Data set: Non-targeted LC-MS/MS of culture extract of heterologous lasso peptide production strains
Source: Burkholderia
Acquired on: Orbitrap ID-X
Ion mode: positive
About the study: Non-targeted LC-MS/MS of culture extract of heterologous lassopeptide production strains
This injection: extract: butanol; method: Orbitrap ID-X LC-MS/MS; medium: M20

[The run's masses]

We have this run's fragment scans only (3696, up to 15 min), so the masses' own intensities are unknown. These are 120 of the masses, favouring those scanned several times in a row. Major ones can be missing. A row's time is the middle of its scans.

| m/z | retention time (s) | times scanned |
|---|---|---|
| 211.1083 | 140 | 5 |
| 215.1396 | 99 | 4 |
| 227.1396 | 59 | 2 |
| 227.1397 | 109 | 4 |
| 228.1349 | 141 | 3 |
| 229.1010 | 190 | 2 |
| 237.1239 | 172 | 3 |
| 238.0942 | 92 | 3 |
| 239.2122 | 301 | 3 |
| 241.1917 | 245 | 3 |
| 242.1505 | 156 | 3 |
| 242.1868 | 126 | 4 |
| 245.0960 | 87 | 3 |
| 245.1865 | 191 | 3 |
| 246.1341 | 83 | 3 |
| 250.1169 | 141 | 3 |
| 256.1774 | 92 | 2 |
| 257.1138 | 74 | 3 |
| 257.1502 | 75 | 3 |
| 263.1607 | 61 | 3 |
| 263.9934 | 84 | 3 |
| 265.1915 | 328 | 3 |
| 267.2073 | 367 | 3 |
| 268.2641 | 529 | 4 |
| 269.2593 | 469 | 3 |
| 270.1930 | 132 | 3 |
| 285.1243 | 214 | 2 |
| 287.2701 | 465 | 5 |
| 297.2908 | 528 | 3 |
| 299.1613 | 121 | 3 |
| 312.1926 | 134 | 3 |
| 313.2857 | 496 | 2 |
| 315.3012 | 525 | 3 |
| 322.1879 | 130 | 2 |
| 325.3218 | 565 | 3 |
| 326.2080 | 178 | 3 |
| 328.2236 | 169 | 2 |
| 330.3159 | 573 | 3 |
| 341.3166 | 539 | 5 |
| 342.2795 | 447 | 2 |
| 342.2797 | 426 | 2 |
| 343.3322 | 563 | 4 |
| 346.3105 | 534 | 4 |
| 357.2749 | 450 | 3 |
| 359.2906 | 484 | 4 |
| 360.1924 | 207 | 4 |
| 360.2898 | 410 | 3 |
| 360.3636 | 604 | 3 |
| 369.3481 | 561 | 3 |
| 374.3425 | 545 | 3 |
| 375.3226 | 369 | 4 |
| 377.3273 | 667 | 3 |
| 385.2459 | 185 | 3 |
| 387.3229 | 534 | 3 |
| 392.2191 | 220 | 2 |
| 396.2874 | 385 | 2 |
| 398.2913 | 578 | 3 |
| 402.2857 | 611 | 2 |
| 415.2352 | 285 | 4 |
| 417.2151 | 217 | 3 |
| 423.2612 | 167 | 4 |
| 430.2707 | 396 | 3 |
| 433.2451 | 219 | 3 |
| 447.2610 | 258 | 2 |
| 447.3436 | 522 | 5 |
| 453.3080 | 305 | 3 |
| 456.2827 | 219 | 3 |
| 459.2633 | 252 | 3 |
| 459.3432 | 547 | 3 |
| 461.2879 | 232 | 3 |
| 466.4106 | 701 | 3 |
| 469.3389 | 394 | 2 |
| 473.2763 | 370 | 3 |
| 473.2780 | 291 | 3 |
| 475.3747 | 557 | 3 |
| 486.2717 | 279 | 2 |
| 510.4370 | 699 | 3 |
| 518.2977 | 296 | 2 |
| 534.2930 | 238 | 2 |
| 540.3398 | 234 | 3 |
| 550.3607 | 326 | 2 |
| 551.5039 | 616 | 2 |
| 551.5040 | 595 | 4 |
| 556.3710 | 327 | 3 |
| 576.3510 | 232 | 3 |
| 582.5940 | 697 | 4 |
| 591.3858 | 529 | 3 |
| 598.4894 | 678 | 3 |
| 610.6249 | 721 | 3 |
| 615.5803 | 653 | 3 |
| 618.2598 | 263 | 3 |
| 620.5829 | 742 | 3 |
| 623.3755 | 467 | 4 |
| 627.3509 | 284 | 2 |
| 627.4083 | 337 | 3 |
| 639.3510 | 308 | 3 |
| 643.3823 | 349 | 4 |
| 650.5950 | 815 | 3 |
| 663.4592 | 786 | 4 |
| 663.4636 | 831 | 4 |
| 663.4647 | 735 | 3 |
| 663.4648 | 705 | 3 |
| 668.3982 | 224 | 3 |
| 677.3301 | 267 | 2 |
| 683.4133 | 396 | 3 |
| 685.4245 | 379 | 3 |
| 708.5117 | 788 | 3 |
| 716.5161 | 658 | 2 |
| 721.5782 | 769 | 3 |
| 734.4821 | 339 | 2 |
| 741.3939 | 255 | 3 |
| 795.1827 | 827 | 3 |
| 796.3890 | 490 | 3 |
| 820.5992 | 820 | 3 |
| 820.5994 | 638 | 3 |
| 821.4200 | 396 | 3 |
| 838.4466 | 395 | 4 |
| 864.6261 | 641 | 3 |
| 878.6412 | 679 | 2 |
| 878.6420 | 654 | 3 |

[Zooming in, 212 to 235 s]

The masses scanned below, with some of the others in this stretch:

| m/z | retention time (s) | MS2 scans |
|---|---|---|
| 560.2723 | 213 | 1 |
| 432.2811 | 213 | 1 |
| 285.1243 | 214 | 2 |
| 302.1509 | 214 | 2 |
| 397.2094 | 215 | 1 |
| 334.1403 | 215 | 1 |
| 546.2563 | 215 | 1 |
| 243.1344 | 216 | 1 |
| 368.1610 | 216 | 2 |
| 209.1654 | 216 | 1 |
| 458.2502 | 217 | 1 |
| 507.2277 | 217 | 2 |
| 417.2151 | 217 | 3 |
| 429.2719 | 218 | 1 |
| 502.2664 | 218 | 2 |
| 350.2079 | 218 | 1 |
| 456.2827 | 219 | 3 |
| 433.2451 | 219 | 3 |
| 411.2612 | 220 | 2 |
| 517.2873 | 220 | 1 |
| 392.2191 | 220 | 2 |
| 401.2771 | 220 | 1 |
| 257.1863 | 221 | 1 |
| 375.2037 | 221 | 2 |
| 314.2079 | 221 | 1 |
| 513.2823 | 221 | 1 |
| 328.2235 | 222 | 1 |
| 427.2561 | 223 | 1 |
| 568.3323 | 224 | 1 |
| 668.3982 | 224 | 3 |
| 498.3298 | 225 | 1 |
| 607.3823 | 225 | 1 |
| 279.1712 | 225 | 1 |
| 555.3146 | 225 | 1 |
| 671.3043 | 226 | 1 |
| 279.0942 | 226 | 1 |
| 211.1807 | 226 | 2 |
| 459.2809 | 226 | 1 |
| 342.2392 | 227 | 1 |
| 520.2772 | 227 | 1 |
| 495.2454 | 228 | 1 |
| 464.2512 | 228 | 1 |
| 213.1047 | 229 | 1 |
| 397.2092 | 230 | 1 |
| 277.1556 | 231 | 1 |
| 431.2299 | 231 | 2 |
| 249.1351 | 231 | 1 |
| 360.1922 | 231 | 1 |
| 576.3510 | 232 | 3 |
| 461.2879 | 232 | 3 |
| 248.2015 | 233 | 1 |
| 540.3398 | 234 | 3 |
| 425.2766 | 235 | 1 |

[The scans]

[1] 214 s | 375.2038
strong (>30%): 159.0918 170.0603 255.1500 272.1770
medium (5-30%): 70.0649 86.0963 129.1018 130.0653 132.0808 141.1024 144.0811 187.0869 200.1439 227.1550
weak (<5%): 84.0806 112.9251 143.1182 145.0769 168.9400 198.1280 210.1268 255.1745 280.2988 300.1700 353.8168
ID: Tentatively CCC(C)C(NC(=O)C(N)Cc1c[nH]c2ccccc12)C(=O)NCC(=O)O or a related isomer (C19H26N4O4, [M+H]+).
Annotated peaks:
  70.0649: C4H8N+
  84.0806: C5H10N+
  86.0963: C5H12N+
  129.1018: C6H13N2O+
  130.0653: C9H8N+
  132.0808: C9H10N+
  141.1024: C7H13N2O+
  144.0811: C10H10N+
  145.0769: C9H9N2+
  159.0918: C10H11N2+
  170.0603: C11H8NO+
  187.0869: C11H11N2O+
  198.1280: C14H16N+
  200.1439: C14H18N+
  210.1268: C15H16N+
  227.1550: C15H19N2+
  255.1500: C16H19N2O+
  300.1700: C17H22N3O2+ loss of C2H5NO2

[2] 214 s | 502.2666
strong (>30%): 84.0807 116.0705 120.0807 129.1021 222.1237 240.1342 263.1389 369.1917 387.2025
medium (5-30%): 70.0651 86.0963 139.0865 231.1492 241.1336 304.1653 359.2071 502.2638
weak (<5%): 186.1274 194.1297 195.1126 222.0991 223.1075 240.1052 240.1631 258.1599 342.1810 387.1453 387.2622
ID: C25H36N5O6+; most likely C25H35N5O6 as [M+H]+. No structure assigned.
Possible structures for C25H35N5O6 [M+H]+ (probability):
  20% NCCCCC(NC(=O)C1CCC(=O)N1)C(=O)NC(Cc1ccccc1)C(=O)N1CCCC1C(=O)O (in silico)
  80% something else
Annotated peaks:
  70.0651: C4H8N+
  84.0807: C5H10N+
  86.0963: C5H12N+
  116.0705: C5H10NO2+
  120.0807: C8H10N+
  129.1021: C6H13N2O+
  139.0865: C7H11N2O+
  222.1237: C11H16N3O2+
  231.1492: C14H19N2O+
  240.1342: C11H18N3O3+
  241.1336: C15H17N2O+
  258.1599: C15H20N3O+
  263.1389: C14H19N2O3+
  304.1653: C16H22N3O3+
  359.2071: C19H27N4O3+
  369.1917: C20H25N4O3+
  387.2025: C20H27N4O4+
  502.2638: C25H36N5O6+ (precursor)

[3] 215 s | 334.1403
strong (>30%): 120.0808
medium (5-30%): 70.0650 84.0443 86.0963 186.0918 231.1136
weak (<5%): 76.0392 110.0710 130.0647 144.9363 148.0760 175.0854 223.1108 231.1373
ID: Composition C16H20N3O5+; not identified further. Likely class: Polypeptides.
Annotated peaks:
  70.0650: C4H8N+
  76.0392: C2H6NO2+
  84.0443: C4H6NO+
  86.0963: C5H12N+
  120.0808: C8H10N+
  186.0918: C12H12NO+
  231.1136: C13H15N2O2+

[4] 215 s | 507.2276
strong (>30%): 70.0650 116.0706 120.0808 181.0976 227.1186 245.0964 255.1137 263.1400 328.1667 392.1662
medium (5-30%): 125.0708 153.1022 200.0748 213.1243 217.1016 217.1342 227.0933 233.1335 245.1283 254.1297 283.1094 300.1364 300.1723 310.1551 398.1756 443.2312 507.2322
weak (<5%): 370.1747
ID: C24H35N4O6S+; most likely C24H34N4O6S as [M+H]+. No structure assigned.
Possible structures for C24H34N4O6S [M+H]+ (probability):
  11% CS(=O)CCC(N)C(=O)N1CCCC1C(=O)NC(Cc1ccccc1)C(=O)N1CCCC1C(=O)O (in silico)
  89% something else
Annotated peaks:
  70.0650: C4H8N+
  116.0706: C5H10NO2+
  120.0808: C8H10N+
  125.0708: C6H9N2O+
  153.1022: C8H13N2O+
  181.0976: C9H13N2O2+
  200.0748: C9H14NO2S+
  213.1243: C10H17N2O3+
  217.1342: C13H17N2O+
  227.0933: C12H11N4O+
  227.1186: C14H15N2O+
  233.1335: C18H17+
  245.1283: C14H17N2O2+
  263.1400: C14H19N2O3+
  300.1364: C13H22N3O3S+
  310.1551: C18H20N3O2+
  328.1667: C18H22N3O3+
  370.1747: C20H24N3O4+
  398.1756: C18H28N3O5S+
  507.2322: C24H35N4O6S+ (precursor)

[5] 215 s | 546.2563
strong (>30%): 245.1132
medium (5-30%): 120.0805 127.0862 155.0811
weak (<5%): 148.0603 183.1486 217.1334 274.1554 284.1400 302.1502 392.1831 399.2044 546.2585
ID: C26H36N5O8+; most likely C26H35N5O8 as [M+H]+. No structure assigned. Likely class: Polypeptides.
Possible structures for C26H35N5O8 [M+H]+ (probability):
  18% NCC(=O)N1CCCC1C(=O)NC(Cc1ccccc1)C(=O)N1CCCC1C(=O)NC(CCC(=O)O)C(=O)O (in silico)
  82% something else
Annotated peaks:
  120.0805: C8H10N+
  127.0862: C6H11N2O+
  155.0811: C7H11N2O2+
  245.1132: C10H17N2O5+
  302.1502: C16H20N3O3+
  546.2585: C26H36N5O8+ (precursor)

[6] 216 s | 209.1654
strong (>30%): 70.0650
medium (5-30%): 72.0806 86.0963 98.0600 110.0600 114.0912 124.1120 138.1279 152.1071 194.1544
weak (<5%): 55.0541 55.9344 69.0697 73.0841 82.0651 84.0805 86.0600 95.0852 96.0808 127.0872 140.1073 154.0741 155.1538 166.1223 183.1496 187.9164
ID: Composition C12H21N2O+; not identified further.
Annotated peaks:
  70.0650: C4H8N+
  72.0806: C4H10N+
  86.0963: C5H12N+
  98.0600: C5H8NO+
  110.0600: C6H8NO+ loss of C6H13N
  114.0912: C6H12NO+ loss of C6H9N
  124.1120: C8H14N+ loss of C4H7NO
  138.1279: C9H16N+ loss of C3H5NO
  152.1071: C9H14NO+ loss of C3H7N
  183.1496: C10H19N2O+ loss of C2H2

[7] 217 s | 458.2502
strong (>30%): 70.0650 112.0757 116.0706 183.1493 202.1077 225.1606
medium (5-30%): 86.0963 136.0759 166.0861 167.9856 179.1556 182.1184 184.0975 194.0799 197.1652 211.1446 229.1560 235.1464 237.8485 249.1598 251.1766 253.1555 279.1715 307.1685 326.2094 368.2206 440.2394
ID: Formula candidates: C21H36N3O8+ 0.72. Top candidate: [M+H]+ of C21H35N3O8. Under C21H36N3O8+: fragment formulas: 440.2394 C21H34N3O7+, 279.1715 C15H23N2O3+, 253.1555 C13H21N2O3+, 251.1766 C14H23N2O2+, 249.1598 C14H21N2O2+, 225.1606 C12H21N2O2+, 211.1446 C11H19N2O2+, 202.1077 C9H16NO4+, 197.1652 C11H21N2O+, 184.0975 C9H14NO3+, 183.1493 C10H19N2O+, 182.1184 C10H16NO2+, 166.0861 C9H12NO2+, 136.0759 C8H10NO+, 116.0706 C5H10NO2+, 112.0757 C6H10NO+, 86.0963 C5H12N+, 70.0650 C4H8N+. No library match.

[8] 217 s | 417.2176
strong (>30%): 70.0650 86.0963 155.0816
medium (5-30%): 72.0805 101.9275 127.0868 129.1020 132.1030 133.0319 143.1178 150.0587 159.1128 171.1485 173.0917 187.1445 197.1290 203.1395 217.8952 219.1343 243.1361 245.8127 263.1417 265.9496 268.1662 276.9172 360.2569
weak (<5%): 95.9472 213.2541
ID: C18H33N4O5S+; most likely C18H32N4O5S as [M+H]+. No structure assigned.
Annotated peaks:
  70.0650: C4H8N+
  72.0805: C4H10N+
  86.0963: C5H12N+
  127.0868: C6H11N2O+
  129.1020: C6H13N2O+
  133.0319: C5H9O2S+
  143.1178: C7H15N2O+
  150.0587: C5H12NO2S+
  155.0816: C7H11N2O2+
  159.1128: C7H15N2O2+
  171.1485: C9H19N2O+
  173.0917: C7H13N2O3+
  187.1445: C9H19N2O2+
  197.1290: C10H17N2O2+
  203.1395: C9H19N2O3+
  219.1343: C9H19N2O4+
  263.1417: C11H23N2O3S+
  268.1662: C13H22N3O3+

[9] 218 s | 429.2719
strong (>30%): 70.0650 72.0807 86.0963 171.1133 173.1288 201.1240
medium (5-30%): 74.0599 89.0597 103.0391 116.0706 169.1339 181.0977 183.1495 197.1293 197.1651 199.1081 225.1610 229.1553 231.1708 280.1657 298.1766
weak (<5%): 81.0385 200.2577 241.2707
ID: C20H37N4O6+; most likely C20H36N4O6 as [M+H]+. No structure assigned.
Annotated peaks:
  70.0650: C4H8N+
  72.0807: C4H10N+
  74.0599: C3H8NO+
  86.0963: C5H12N+
  89.0597: C4H9O2+
  103.0391: C4H7O3+
  116.0706: C5H10NO2+
  169.1339: C9H17N2O+
  171.1133: C8H15N2O2+
  173.1288: C8H17N2O2+
  181.0977: C9H13N2O2+
  183.1495: C10H19N2O+
  197.1293: C10H17N2O2+
  197.1651: C11H21N2O+
  199.1081: C9H15N2O3+
  201.1240: C9H17N2O3+
  229.1553: C11H21N2O3+
  231.1708: C11H23N2O3+
  280.1657: C14H22N3O3+
  298.1766: C14H24N3O4+

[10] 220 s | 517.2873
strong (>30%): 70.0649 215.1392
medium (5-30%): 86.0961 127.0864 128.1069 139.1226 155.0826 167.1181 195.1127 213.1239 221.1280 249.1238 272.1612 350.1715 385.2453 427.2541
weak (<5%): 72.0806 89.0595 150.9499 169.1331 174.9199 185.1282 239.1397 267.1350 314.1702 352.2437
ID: Low-mass fragments fit 167.1181 C9H15N2O+, 139.1226 C8H15N2+, 128.1069 C7H14NO+, 86.0961 C5H12N+, 70.0649 C4H8N+. No formula scored well. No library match.

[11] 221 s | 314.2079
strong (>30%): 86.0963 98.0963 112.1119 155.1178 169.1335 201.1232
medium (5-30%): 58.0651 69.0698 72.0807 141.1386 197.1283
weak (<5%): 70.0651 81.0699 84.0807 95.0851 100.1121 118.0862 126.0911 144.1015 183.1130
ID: C15H28N3O4+; most likely C15H27N3O4 as [M+H]+. No structure assigned.
Annotated peaks:
  58.0651: C3H8N+
  69.0698: C5H9+
  70.0651: C4H8N+
  72.0807: C4H10N+
  84.0807: C5H10N+
  86.0963: C5H12N+
  98.0963: C6H12N+
  112.1119: C7H14N+
  141.1386: C8H17N2+
  155.1178: C8H15N2O+
  169.1335: C9H17N2O+
  197.1283: C10H17N2O2+
  201.1232: C9H17N2O3+

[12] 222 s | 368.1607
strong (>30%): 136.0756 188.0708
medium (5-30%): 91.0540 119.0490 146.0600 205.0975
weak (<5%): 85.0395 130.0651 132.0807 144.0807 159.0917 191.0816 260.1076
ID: [M+H]+ of C20H21N3O4; probably YW dipeptide, NC(Cc1ccc(O)cc1)C(=O)NC(Cc1c[nH]c2ccccc12)C(=O)O or a near isomer.
Annotated peaks:
  91.0540: C7H7+
  119.0490: C8H7O+
  136.0756: C8H10NO+
  146.0600: C9H8NO+
  188.0708: C11H10NO2+
  205.0975: C11H13N2O2+

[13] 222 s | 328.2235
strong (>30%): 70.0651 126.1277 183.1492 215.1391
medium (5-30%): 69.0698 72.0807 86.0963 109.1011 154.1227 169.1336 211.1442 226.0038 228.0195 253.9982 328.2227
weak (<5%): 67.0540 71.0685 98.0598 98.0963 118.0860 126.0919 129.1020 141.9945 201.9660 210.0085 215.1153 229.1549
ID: C16H30N3O4+; most likely C16H29N3O4 as [M+H]+. No structure assigned. Likely class: Carboxylic acids and derivatives.
Annotated peaks:
  69.0698: C5H9+
  70.0651: C4H8N+
  72.0807: C4H10N+
  86.0963: C5H12N+
  98.0598: C5H8NO+
  109.1011: C8H13+
  126.1277: C8H16N+
  154.1227: C9H16NO+
  169.1336: C9H17N2O+
  183.1492: C10H19N2O+
  211.1442: C11H19N2O2+
  215.1391: C10H19N2O3+
  328.2227: C16H30N3O4+ (precursor)

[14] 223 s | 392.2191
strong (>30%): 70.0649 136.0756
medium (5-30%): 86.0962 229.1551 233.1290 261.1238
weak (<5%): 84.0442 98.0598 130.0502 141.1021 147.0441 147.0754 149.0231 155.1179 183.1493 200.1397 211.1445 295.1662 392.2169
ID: C20H30N3O5+; most likely C20H29N3O5 as [M+H]+. No structure assigned.
Possible structures for C20H29N3O5 [M+H]+ (probability):
  22% Pro-Tyr-Leu, CC(C)CC(NC(=O)C(Cc1ccc(O)cc1)NC(=O)C1CCCN1)C(=O)O
  16% Pro-Tyr-Ile, CCC(C)C(NC(=O)C(Cc1ccc(O)cc1)NC(=O)C1CCCN1)C(=O)O
  62% something else
Annotated peaks:
  70.0649: C4H8N+
  86.0962: C5H12N+
  136.0756: C8H10NO+
  229.1551: C11H21N2O3+
  233.1290: C13H17N2O2+
  261.1238: C14H17N2O3+
  295.1662: C15H23N2O4+ loss of C5H7NO
  392.2169: C20H30N3O5+ (precursor)

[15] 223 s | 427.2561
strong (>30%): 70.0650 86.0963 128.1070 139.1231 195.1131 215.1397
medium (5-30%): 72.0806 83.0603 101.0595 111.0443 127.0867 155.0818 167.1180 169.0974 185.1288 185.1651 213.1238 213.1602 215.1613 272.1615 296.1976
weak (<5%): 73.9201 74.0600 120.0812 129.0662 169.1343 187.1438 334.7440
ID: C20H35N4O6+; most likely C20H34N4O6 as [M+H]+. No structure assigned. Likely class: Polypeptides.
Possible structures for C20H34N4O6 [M+H]+ (probability):
  12% CC(=O)NC(CC(C)C)C(=O)NCC(=O)N1CCCC1C(=O)NC(C(=O)O)C(C)C (in silico)
  88% something else
Annotated peaks:
  70.0650: C4H8N+
  72.0806: C4H10N+
  74.0600: C3H8NO+
  83.0603: C4H7N2+
  86.0963: C5H12N+
  101.0595: C5H9O2+
  111.0443: C6H7O2+
  120.0812: C8H10N+
  127.0867: C6H11N2O+
  128.1070: C7H14NO+
  129.0662: C5H9N2O2+
  139.1231: C8H15N2+
  155.0818: C7H11N2O2+
  167.1180: C9H15N2O+
  169.0974: C8H13N2O2+
  185.1288: C9H17N2O2+
  185.1651: C10H21N2O+
  187.1438: C9H19N2O2+
  195.1131: C10H15N2O2+
  213.1238: C10H17N2O3+
  213.1602: C11H21N2O2+
  215.1397: C10H19N2O3+
  272.1615: C12H22N3O4+
  296.1976: C15H26N3O3+

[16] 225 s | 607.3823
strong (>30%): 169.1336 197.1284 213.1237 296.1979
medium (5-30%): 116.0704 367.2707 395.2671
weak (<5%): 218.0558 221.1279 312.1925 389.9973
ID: Tentatively CC(C)C(NC(=O)C1CCCN1)C(=O)NC(C(=O)NC(C(=O)N1CCCC1C(=O)N1CCCC1C(=O)O)C(C)C)C(C)C or a related isomer (C30H50N6O7, [M+H]+).
Annotated peaks:
  116.0704: C5H10NO2+
  169.1336: C9H17N2O+
  197.1284: C10H17N2O2+
  213.1237: C10H17N2O3+
  296.1979: C15H26N3O3+

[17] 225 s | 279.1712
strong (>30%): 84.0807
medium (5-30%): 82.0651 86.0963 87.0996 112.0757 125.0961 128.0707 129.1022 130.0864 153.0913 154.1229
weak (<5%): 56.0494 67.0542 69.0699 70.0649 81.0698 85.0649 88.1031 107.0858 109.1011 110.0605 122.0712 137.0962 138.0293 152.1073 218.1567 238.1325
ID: C15H23N2O3+; most likely C15H22N2O3 as [M+H]+. No structure assigned.
Annotated peaks:
  82.0651: C5H8N+
  84.0807: C5H10N+
  86.0963: C5H12N+
  112.0757: C6H10NO+
  125.0961: C8H13O+
  128.0707: C6H10NO2+
  129.1022: C6H13N2O+
  130.0864: C6H12NO2+
  152.1073: C9H14NO+
  153.0913: C9H13O2+
  154.1229: C9H16NO+

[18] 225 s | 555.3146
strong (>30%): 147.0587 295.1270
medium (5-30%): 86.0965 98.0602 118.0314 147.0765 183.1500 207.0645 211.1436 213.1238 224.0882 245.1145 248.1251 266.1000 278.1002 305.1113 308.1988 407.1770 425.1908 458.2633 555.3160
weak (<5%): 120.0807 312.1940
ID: C25H43N6O8+; most likely C25H42N6O8 as [M+H]+. No structure assigned. A better scan would help confirm this.
Possible structures for C25H42N6O8 [M+H]+ (probability):
  8% CC(C)CC(NC(=O)C1CCCN1C(=O)C1CCCN1)C(=O)NC(C(=O)NC(CCC(N)=O)C(=O)O)C(C)O (in silico)
  4% CCC(C)C(NC(=O)C1CCCN1C(=O)C1CCCN1)C(=O)NC(C(=O)NC(CCC(N)=O)C(=O)O)C(C)O (in silico)
  88% something else
Annotated peaks:
  86.0965: C5H12N+
  98.0602: C5H8NO+
  120.0807: C8H10N+
  147.0765: C5H11N2O3+
  183.1500: C10H19N2O+
  207.0645: C11H11O4+
  211.1436: C11H19N2O2+
  213.1238: C10H17N2O3+
  224.0882: C6H14N3O6+
  245.1145: C11H13N6O+
  248.1251: C9H18N3O5+
  308.1988: C18H28O4+•
  425.1908: C20H29N2O8+
  555.3160: C25H43N6O8+ (precursor)

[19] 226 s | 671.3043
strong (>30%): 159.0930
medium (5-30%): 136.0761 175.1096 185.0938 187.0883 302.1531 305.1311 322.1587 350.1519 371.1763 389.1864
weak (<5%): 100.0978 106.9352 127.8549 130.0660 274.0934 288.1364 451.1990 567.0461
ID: Tentative composition C32H43N6O10+.

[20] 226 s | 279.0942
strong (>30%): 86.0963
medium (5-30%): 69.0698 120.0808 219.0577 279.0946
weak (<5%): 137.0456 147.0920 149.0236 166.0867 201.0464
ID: Low-mass fragments fit 120.0808 C8H10N+, 86.0963 C5H12N+, 69.0698 C5H9+. Formula candidates: C8H15N4O7+ 0.44. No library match.

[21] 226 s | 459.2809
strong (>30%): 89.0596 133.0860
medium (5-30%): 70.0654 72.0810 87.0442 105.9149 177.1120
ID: Low-mass fragments fit 133.0860 C6H13O3+, 89.0596 C4H9O2+, 87.0442 C4H7O2+, 72.0810 C4H10N+, 70.0654 C4H8N+. No formula scored well. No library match.

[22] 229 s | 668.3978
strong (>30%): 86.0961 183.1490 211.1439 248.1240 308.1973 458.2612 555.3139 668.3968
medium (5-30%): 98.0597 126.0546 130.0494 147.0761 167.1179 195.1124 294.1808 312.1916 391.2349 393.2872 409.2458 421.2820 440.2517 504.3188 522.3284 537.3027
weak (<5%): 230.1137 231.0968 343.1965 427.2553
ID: Tentatively CCC(C)C(N)C(=O)N1CCCC1C(=O)N1CCCC1C(=O)NC(CC(C)C)C(=O)NC(C(=O)NC(CCC(N)=O)C(=O)O)C(C)O or a related isomer (C31H53N7O9, [M+H]+).
Possible structures for C31H53N7O9 [M+H]+ (probability):
  24% CCC(C)C(N)C(=O)N1CCCC1C(=O)N1CCCC1C(=O)NC(CC(C)C)C(=O)NC(C(=O)NC(CCC(N)=O)C(=O)O)C(C)O
  76% something else
Annotated peaks:
  86.0961: C5H12N+
  98.0597: C5H8NO+
  126.0546: C6H8NO2+
  130.0494: C5H8NO3+
  147.0761: C5H11N2O3+
  167.1179: C9H15N2O+
  183.1490: C10H19N2O+
  195.1124: C10H15N2O2+
  211.1439: C11H19N2O2+
  231.0968: C9H15N2O5+
  248.1240: C9H18N3O5+
  294.1808: C15H24N3O3+
  308.1973: C16H26N3O3+
  312.1916: C15H26N3O4+
  391.2349: C20H31N4O4+
  393.2872: C21H37N4O3+
  409.2458: C20H33N4O5+
  421.2820: C22H37N4O4+
  427.2553: C20H35N4O6+
  440.2517: C20H34N5O6+
  458.2612: C20H36N5O7+
  522.3284: C26H44N5O6+
  537.3027: C25H41N6O7+
  555.3139: C25H43N6O8+
  668.3968: C31H54N7O9+ (precursor)

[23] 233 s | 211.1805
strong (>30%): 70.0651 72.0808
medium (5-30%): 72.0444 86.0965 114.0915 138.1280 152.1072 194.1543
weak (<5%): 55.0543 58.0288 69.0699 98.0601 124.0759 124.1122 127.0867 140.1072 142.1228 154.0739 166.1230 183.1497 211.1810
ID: C12H23N2O+; most likely C12H22N2O as [M+H]+. No structure assigned.
Annotated peaks:
  70.0651: C4H8N+
  72.0444: C3H6NO+
  72.0808: C4H10N+
  86.0965: C5H12N+
  114.0915: C6H12NO+ loss of C6H11N
  138.1280: C9H16N+ loss of C3H7NO
  152.1072: C9H14NO+ loss of C3H9N
  194.1543: C12H20NO+ loss of NH3
  211.1810: C12H23N2O+ (precursor)

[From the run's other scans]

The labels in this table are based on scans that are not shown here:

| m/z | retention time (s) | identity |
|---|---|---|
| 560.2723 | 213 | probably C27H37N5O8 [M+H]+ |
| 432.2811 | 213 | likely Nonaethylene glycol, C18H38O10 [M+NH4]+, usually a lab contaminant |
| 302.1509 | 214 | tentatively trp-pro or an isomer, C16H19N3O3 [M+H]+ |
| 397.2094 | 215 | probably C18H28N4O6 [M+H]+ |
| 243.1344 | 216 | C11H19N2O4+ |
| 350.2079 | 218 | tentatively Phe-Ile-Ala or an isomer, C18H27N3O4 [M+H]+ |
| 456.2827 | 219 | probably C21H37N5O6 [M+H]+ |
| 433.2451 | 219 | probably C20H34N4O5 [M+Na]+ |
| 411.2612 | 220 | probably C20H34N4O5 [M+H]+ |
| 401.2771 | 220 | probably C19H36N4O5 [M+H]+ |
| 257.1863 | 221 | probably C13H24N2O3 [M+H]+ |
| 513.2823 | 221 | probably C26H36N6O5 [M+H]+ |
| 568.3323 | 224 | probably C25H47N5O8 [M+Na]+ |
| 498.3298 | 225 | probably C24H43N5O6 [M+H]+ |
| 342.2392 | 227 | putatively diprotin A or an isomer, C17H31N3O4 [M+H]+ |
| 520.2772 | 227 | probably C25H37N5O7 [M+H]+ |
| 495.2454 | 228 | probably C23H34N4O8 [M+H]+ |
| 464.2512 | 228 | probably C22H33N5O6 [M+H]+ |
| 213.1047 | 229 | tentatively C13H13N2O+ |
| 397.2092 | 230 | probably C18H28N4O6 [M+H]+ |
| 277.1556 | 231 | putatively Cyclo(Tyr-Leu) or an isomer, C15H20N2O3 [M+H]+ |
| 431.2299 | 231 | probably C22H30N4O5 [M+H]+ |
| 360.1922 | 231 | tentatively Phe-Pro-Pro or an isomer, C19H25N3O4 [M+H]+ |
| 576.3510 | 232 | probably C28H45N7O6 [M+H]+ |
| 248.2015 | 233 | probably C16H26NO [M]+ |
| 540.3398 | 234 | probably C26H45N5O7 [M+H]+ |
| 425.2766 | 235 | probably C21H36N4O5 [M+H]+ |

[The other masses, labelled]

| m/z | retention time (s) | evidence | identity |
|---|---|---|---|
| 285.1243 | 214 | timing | probably [M+H-NH3]+ of the molecule that gives 302.1509 (tentatively trp-pro or an isomer) |
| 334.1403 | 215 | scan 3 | C16H20N3O5+ |
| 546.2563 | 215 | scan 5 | probably C26H35N5O8 [M+H]+ |
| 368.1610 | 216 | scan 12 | likely YW dipeptide or an isomer, C20H21N3O4 [M+H]+ |
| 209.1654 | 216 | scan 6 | C12H21N2O+ |
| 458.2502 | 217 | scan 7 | unlabelled |
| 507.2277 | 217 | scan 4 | probably C24H34N4O6S [M+H]+ |
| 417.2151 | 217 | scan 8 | probably C18H32N4O5S [M+H]+ |
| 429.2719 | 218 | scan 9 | probably C20H36N4O6 [M+H]+ |
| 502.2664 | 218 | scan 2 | probably C25H35N5O6 [M+H]+ |
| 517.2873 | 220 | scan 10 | unlabelled |
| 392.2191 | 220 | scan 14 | probably C20H29N3O5 [M+H]+ |
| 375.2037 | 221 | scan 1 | tentatively CCC(C)C(NC(=O)C(N)Cc1c[nH]c2ccccc12)C(=O)NCC(=O)O or an isomer, C19H26N4O4 [M+H]+ |
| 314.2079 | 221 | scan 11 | probably C15H27N3O4 [M+H]+ |
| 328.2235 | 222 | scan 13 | probably C16H29N3O4 [M+H]+ |
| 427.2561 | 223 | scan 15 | probably C20H34N4O6 [M+H]+ |
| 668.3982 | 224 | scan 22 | tentatively CCC(C)C(N)C(=O)N1CCCC1C(=O)N1CCCC1C(=O)NC(CC(C)C)C(=O)NC(C(=O)NC(CCC(N)=O)C(=O)O)C(C)O or an isomer, C31H53N7O9 [M+H]+ |
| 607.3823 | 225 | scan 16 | tentatively CC(C)C(NC(=O)C1CCCN1)C(=O)NC(C(=O)NC(C(=O)N1CCCC1C(=O)N1CCCC1C(=O)O)C(C)C)C(C)C or an isomer, C30H50N6O7 [M+H]+ |
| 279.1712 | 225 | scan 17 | probably C15H22N2O3 [M+H]+ |
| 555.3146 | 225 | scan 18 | probably C25H42N6O8 [M+H]+ |
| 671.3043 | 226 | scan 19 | tentatively C32H43N6O10+ |
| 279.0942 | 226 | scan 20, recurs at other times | unlabelled (perhaps background, or a peak's tail) |
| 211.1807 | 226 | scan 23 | probably C12H22N2O [M+H]+ |
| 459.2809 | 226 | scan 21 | unlabelled |
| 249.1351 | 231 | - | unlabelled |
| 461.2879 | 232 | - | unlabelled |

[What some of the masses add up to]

- At 214 s, 2 masses probably come from one molecule, tentatively trp-pro or an isomer (C16H19N3O3): 302.1509 [M+H]+ and 285.1243 [M+H-NH3]+.